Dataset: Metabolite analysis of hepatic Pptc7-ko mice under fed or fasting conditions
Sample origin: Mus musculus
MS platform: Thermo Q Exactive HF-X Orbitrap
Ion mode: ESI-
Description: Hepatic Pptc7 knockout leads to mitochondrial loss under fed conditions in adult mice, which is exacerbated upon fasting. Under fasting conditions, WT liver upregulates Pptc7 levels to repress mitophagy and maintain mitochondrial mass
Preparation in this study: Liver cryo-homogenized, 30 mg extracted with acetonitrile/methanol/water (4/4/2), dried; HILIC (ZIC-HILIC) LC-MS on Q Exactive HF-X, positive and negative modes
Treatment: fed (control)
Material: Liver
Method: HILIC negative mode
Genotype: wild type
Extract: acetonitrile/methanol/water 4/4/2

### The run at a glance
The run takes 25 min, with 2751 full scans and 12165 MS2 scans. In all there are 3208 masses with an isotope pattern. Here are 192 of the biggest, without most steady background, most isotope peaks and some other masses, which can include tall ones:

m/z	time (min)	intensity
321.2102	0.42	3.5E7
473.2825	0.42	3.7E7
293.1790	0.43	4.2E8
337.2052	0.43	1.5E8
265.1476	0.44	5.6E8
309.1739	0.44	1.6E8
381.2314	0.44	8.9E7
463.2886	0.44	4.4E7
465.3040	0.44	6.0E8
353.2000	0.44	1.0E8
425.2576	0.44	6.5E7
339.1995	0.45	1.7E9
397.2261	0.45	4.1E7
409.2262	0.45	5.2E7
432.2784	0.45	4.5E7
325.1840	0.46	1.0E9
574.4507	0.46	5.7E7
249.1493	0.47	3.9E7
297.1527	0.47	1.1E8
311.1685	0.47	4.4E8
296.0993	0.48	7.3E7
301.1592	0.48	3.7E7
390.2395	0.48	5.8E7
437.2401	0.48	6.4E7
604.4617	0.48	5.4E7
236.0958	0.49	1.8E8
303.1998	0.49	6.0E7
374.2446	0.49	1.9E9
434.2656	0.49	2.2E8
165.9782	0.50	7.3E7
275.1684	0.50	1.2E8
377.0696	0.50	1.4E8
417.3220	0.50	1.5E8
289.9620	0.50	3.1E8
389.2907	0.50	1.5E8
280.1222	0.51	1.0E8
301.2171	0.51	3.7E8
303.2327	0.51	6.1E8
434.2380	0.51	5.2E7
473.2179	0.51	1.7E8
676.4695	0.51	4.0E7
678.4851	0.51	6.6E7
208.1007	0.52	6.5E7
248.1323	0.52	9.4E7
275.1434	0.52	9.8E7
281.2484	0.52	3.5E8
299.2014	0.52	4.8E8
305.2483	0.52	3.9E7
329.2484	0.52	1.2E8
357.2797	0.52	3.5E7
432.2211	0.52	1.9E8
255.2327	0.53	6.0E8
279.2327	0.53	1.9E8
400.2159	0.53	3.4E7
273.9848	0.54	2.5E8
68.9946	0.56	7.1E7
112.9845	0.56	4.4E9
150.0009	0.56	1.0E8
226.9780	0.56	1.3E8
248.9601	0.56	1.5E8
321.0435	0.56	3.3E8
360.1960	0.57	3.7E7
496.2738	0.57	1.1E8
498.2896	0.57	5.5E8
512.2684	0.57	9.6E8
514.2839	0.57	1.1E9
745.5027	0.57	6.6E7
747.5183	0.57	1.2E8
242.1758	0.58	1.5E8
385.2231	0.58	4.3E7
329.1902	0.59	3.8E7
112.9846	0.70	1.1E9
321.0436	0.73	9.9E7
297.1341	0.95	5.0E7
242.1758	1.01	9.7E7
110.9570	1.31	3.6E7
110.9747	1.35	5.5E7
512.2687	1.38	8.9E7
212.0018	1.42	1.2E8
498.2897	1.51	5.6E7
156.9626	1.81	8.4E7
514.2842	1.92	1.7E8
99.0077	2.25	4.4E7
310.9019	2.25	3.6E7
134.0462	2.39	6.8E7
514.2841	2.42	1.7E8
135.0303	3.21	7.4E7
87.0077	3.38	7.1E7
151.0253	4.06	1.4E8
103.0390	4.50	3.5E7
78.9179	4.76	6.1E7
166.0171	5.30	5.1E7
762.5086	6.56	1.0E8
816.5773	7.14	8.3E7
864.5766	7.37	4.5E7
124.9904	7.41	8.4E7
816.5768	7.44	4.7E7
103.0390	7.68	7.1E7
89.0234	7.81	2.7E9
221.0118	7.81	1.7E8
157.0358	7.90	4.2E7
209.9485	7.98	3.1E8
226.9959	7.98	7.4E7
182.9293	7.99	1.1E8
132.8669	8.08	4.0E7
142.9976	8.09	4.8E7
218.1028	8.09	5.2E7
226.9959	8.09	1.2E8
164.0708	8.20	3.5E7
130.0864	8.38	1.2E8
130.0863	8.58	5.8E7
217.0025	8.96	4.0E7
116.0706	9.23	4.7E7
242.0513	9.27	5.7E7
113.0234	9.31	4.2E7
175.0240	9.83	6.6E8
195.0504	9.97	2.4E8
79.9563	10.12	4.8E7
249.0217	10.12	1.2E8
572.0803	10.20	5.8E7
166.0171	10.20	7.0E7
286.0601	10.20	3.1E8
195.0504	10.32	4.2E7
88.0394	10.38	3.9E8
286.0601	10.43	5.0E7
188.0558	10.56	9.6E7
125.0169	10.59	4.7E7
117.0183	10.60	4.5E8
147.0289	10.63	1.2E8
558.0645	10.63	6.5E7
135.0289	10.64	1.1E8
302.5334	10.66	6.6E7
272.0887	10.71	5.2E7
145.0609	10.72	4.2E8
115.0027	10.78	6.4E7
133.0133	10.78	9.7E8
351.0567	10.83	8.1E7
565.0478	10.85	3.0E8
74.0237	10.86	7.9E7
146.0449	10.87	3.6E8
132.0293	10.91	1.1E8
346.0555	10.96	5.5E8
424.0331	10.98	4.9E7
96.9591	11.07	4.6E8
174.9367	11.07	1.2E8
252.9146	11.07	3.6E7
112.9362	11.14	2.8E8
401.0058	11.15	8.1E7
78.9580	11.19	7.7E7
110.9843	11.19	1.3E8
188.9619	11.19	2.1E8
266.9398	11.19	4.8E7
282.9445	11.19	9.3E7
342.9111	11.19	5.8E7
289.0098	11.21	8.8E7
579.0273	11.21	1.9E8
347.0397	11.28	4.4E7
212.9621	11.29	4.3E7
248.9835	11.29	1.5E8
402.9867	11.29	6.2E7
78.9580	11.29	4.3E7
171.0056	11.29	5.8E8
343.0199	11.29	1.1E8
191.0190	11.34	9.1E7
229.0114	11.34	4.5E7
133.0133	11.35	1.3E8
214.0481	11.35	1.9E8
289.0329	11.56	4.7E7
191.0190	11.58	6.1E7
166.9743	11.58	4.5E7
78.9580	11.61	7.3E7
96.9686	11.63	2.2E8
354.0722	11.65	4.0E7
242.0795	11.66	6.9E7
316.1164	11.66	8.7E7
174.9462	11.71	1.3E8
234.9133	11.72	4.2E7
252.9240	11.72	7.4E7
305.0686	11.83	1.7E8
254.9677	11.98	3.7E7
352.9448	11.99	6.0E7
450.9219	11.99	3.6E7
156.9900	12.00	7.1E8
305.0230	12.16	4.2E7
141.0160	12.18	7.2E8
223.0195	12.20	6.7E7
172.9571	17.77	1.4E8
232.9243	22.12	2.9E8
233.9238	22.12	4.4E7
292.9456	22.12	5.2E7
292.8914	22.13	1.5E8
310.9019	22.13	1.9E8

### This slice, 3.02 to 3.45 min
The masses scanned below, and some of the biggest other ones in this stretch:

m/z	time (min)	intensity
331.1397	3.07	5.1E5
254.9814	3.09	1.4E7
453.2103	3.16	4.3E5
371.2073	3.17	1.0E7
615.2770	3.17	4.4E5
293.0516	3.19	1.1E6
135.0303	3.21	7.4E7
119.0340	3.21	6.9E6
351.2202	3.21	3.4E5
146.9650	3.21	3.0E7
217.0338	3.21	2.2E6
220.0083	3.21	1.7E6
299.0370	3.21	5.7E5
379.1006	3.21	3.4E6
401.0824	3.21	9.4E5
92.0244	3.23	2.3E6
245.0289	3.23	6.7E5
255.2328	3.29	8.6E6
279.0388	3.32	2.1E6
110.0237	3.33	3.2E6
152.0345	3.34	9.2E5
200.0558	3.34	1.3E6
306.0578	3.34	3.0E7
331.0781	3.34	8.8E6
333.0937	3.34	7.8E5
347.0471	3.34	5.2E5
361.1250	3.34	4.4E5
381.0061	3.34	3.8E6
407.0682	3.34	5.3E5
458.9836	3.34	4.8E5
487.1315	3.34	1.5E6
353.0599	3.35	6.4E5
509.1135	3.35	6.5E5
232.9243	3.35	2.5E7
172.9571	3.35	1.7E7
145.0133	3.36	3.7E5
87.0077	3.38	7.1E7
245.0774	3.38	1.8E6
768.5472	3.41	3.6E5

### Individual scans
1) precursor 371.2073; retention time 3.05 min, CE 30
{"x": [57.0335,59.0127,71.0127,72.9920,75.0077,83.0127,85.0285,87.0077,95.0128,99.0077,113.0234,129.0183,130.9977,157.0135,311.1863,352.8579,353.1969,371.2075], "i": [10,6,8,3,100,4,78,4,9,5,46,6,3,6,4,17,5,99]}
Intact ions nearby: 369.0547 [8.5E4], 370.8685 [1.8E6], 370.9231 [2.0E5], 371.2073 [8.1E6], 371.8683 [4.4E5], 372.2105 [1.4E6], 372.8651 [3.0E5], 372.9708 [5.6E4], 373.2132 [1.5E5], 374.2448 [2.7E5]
Likely formula C19H32O7 ([M-H]-, ion C19H31O7-). Confidence 0.99.
Annotated peaks: 57.0335 = C3H5O- | 59.0127 = C2H3O2- | 71.0127 = C3H3O2- | 75.0077 = C2H3O3- | 83.0127 = C4H3O2- | 85.0285 = C4H5O2- | 87.0077 = C3H3O3- | 95.0128 = C5H3O2- | 99.0077 = C4H3O3- | 113.0234 = C5H5O3- | 129.0183 = C5H5O4- | 157.0135 = C6H5O5- | 371.2075 = C19H31O7- precursor

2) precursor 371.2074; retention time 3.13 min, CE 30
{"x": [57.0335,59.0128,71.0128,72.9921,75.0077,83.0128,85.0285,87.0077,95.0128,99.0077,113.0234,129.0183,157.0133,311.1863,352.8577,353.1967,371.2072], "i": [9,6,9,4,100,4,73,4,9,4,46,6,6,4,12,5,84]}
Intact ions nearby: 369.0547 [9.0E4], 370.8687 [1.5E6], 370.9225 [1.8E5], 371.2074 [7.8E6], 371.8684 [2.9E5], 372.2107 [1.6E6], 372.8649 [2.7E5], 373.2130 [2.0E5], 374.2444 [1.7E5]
Likely formula C19H32O7 ([M-H]-, ion C19H31O7-). Confidence 0.99.
Annotated peaks: 57.0335 = C3H5O- | 59.0128 = C2H3O2- | 71.0128 = C3H3O2- | 75.0077 = C2H3O3- | 85.0285 = C4H5O2- | 87.0077 = C3H3O3- | 95.0128 = C5H3O2- | 113.0234 = C5H5O3- | 129.0183 = C5H5O4- | 157.0133 = C6H5O5- | 353.1967 = C19H29O6- loss of H2O | 371.2072 = C19H31O7- precursor

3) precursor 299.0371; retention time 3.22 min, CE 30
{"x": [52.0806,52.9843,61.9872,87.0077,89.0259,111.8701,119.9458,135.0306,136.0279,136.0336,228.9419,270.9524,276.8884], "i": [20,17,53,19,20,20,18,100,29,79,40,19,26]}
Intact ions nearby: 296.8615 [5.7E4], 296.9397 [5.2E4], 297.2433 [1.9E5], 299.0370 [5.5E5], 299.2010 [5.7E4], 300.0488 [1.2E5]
Candidate ion formulas, none certain: C8H15N2O6S2-, score 0.08.

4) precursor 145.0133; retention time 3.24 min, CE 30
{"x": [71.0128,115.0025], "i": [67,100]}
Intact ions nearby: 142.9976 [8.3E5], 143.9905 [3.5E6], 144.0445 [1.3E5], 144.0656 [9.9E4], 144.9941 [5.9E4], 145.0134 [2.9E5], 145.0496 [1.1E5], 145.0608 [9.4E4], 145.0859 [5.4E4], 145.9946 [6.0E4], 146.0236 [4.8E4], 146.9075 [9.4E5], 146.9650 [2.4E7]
Tentative composition C5H5O5-. This scan alone may not settle the call. Confidence 0.88. The spectrum may be mixed.
Annotated peaks: 71.0128 = C3H3O2- loss of C2H2O3 | 115.0025 = C4H3O4- loss of CH2O

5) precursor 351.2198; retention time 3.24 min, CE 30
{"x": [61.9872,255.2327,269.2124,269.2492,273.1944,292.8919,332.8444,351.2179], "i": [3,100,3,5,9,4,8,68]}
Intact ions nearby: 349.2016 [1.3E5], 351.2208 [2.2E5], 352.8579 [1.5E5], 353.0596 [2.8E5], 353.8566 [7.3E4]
Candidate ion formulas, none certain: C17H35O5S-, score 0.09.

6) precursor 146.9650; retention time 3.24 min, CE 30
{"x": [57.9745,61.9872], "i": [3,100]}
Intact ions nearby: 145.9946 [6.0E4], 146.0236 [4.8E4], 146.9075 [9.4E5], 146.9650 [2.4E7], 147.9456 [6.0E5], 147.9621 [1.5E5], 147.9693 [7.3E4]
Reads as inorganic or metal-containing ion. Confidence 0.65.

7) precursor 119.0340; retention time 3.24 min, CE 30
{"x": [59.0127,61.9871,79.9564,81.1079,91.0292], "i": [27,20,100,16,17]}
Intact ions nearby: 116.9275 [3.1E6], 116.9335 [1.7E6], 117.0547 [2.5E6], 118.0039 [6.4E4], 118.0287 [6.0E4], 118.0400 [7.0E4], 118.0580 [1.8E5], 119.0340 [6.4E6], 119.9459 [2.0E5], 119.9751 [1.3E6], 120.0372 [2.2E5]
Precursor loses C2H4O2 to 59.0127.

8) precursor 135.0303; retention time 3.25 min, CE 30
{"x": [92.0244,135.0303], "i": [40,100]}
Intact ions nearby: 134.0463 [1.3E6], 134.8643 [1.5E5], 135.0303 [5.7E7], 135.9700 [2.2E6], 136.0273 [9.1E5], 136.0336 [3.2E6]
Tentative composition C4H7O5-. Another ion of the same compound would help confirm this.

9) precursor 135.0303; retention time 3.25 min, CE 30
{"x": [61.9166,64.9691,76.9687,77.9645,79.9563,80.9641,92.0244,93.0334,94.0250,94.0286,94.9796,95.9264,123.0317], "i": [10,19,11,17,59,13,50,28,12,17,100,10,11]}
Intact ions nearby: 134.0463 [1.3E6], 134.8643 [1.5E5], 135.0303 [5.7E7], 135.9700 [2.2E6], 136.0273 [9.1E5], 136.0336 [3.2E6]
Tentative composition C4H7O5-. Another ion of the same compound would help confirm this. Much of the strong signal is not assigned to this ion.

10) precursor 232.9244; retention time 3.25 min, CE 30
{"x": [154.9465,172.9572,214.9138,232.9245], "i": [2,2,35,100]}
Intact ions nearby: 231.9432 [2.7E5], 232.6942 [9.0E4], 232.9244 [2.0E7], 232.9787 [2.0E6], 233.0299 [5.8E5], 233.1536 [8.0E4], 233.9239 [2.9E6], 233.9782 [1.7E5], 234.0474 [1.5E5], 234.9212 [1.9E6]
Reads as inorganic or metal-containing ion. Confidence 0.80.

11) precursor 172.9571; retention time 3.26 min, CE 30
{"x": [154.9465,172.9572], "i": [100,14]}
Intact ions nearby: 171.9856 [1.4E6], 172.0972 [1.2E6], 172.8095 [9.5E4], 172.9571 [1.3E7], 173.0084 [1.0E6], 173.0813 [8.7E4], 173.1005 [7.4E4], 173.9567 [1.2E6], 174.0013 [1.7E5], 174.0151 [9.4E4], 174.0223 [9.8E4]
Reads as inorganic or metal-containing ion. Confidence 0.80.

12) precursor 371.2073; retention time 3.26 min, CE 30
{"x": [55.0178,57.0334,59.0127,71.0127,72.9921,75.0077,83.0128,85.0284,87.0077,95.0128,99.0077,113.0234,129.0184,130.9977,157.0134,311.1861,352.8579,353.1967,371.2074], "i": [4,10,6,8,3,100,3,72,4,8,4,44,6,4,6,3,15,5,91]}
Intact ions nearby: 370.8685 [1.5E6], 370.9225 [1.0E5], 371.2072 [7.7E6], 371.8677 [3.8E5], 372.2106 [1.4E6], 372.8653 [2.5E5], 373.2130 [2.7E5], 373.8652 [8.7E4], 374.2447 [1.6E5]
Likely formula C19H32O7 ([M-H]-, ion C19H31O7-). Confidence 0.99.
Annotated peaks: 57.0334 = C3H5O- | 59.0127 = C2H3O2- | 71.0127 = C3H3O2- | 75.0077 = C2H3O3- | 85.0284 = C4H5O2- | 87.0077 = C3H3O3- | 95.0128 = C5H3O2- | 99.0077 = C4H3O3- | 113.0234 = C5H5O3- | 129.0184 = C5H5O4- | 157.0134 = C6H5O5- | 353.1967 = C19H29O6- loss of H2O | 371.2074 = C19H31O7- precursor

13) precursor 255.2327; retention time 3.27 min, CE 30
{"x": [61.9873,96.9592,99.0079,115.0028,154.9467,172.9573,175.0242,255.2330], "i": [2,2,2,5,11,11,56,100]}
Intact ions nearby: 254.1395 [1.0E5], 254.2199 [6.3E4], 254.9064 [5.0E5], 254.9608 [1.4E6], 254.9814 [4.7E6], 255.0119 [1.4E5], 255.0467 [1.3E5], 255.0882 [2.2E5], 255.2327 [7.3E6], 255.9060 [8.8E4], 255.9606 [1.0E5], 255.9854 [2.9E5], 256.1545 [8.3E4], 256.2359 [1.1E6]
Tentative composition C16H31O2-. This scan alone may not settle the call.

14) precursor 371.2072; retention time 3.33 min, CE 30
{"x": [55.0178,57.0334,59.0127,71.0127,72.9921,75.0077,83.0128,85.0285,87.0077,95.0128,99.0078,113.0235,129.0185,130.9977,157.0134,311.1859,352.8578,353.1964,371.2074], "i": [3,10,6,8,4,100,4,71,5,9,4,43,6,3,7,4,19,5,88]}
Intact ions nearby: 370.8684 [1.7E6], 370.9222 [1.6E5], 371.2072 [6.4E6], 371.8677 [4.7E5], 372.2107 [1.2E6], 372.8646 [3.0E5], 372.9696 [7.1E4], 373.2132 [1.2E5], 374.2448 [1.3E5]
Likely formula C19H32O7 ([M-H]-, ion C19H31O7-). Confidence 0.99.
Annotated peaks: 57.0334 = C3H5O- | 59.0127 = C2H3O2- | 71.0127 = C3H3O2- | 75.0077 = C2H3O3- | 85.0285 = C4H5O2- | 87.0077 = C3H3O3- | 95.0128 = C5H3O2- | 113.0235 = C5H5O3- | 129.0185 = C5H5O4- | 157.0134 = C6H5O5- | 311.1859 = C17H27O5- loss of C2H4O2 | 353.1964 = C19H29O6- loss of H2O | 371.2074 = C19H31O7- precursor

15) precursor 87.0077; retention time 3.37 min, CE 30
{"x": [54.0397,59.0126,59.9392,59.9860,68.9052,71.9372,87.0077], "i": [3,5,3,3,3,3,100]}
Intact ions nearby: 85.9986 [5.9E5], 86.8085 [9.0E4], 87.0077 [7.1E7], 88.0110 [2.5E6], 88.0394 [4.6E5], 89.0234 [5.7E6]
Reads as inorganic or metal-containing ion. Confidence 0.65.

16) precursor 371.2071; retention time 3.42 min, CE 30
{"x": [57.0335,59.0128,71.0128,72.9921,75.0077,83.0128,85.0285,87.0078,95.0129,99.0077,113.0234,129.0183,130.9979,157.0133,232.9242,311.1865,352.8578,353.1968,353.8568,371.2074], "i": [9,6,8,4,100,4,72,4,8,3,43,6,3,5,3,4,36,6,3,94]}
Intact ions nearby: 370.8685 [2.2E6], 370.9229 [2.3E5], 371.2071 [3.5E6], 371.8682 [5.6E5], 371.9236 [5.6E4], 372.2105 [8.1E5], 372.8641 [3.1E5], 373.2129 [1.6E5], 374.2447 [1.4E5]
Likely formula C19H32O7 ([M-H]-, ion C19H31O7-). Confidence 0.99.
Annotated peaks: 57.0335 = C3H5O- | 59.0128 = C2H3O2- | 71.0128 = C3H3O2- | 75.0077 = C2H3O3- | 85.0285 = C4H5O2- | 87.0078 = C3H3O3- | 95.0129 = C5H3O2- | 113.0234 = C5H5O3- | 129.0183 = C5H5O4- | 157.0133 = C6H5O5- | 353.1968 = C19H29O6- loss of H2O | 371.2074 = C19H31O7- precursor

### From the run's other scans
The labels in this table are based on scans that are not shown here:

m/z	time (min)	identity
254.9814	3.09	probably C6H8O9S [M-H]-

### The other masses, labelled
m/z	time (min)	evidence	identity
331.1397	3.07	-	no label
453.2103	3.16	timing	probably [M-H+CH3COONa]- of the molecule that gives 371.2073 (C19H32O7)
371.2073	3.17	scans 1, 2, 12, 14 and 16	probably C19H32O7 [M-H]-
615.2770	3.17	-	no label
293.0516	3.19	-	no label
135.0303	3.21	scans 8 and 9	tentatively C4H7O5-
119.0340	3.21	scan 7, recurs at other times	no label (perhaps background, or a peak's tail)
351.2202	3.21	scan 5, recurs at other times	no label (perhaps background, or a peak's tail)
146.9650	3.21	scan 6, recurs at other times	probably an inorganic or metal-containing ion (perhaps background, or a peak's tail)
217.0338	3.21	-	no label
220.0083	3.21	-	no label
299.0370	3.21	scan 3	no label
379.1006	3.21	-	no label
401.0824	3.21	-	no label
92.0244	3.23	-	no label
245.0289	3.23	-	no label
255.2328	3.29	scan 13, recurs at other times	tentatively C16H31O2- (perhaps background, or a peak's tail)
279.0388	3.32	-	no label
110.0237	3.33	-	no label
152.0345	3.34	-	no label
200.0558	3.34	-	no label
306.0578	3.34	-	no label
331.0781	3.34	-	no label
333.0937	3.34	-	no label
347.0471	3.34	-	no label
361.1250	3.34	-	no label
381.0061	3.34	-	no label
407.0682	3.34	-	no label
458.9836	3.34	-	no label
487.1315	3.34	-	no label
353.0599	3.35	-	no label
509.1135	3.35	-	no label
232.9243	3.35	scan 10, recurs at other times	probably an inorganic or metal-containing ion (perhaps background, or a peak's tail)
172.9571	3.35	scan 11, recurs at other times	probably an inorganic or metal-containing ion (perhaps background, or a peak's tail)
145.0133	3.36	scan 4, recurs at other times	tentatively C5H5O5- (the spectrum may be mixed) (perhaps background, or a peak's tail)
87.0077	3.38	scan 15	probably an inorganic or metal-containing ion
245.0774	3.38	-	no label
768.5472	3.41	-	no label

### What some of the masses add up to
- At 3.17 min, 2 masses probably come from one molecule, C19H32O7: 371.2073 [M-H]- and 453.2103 [M-H+CH3COONa]-.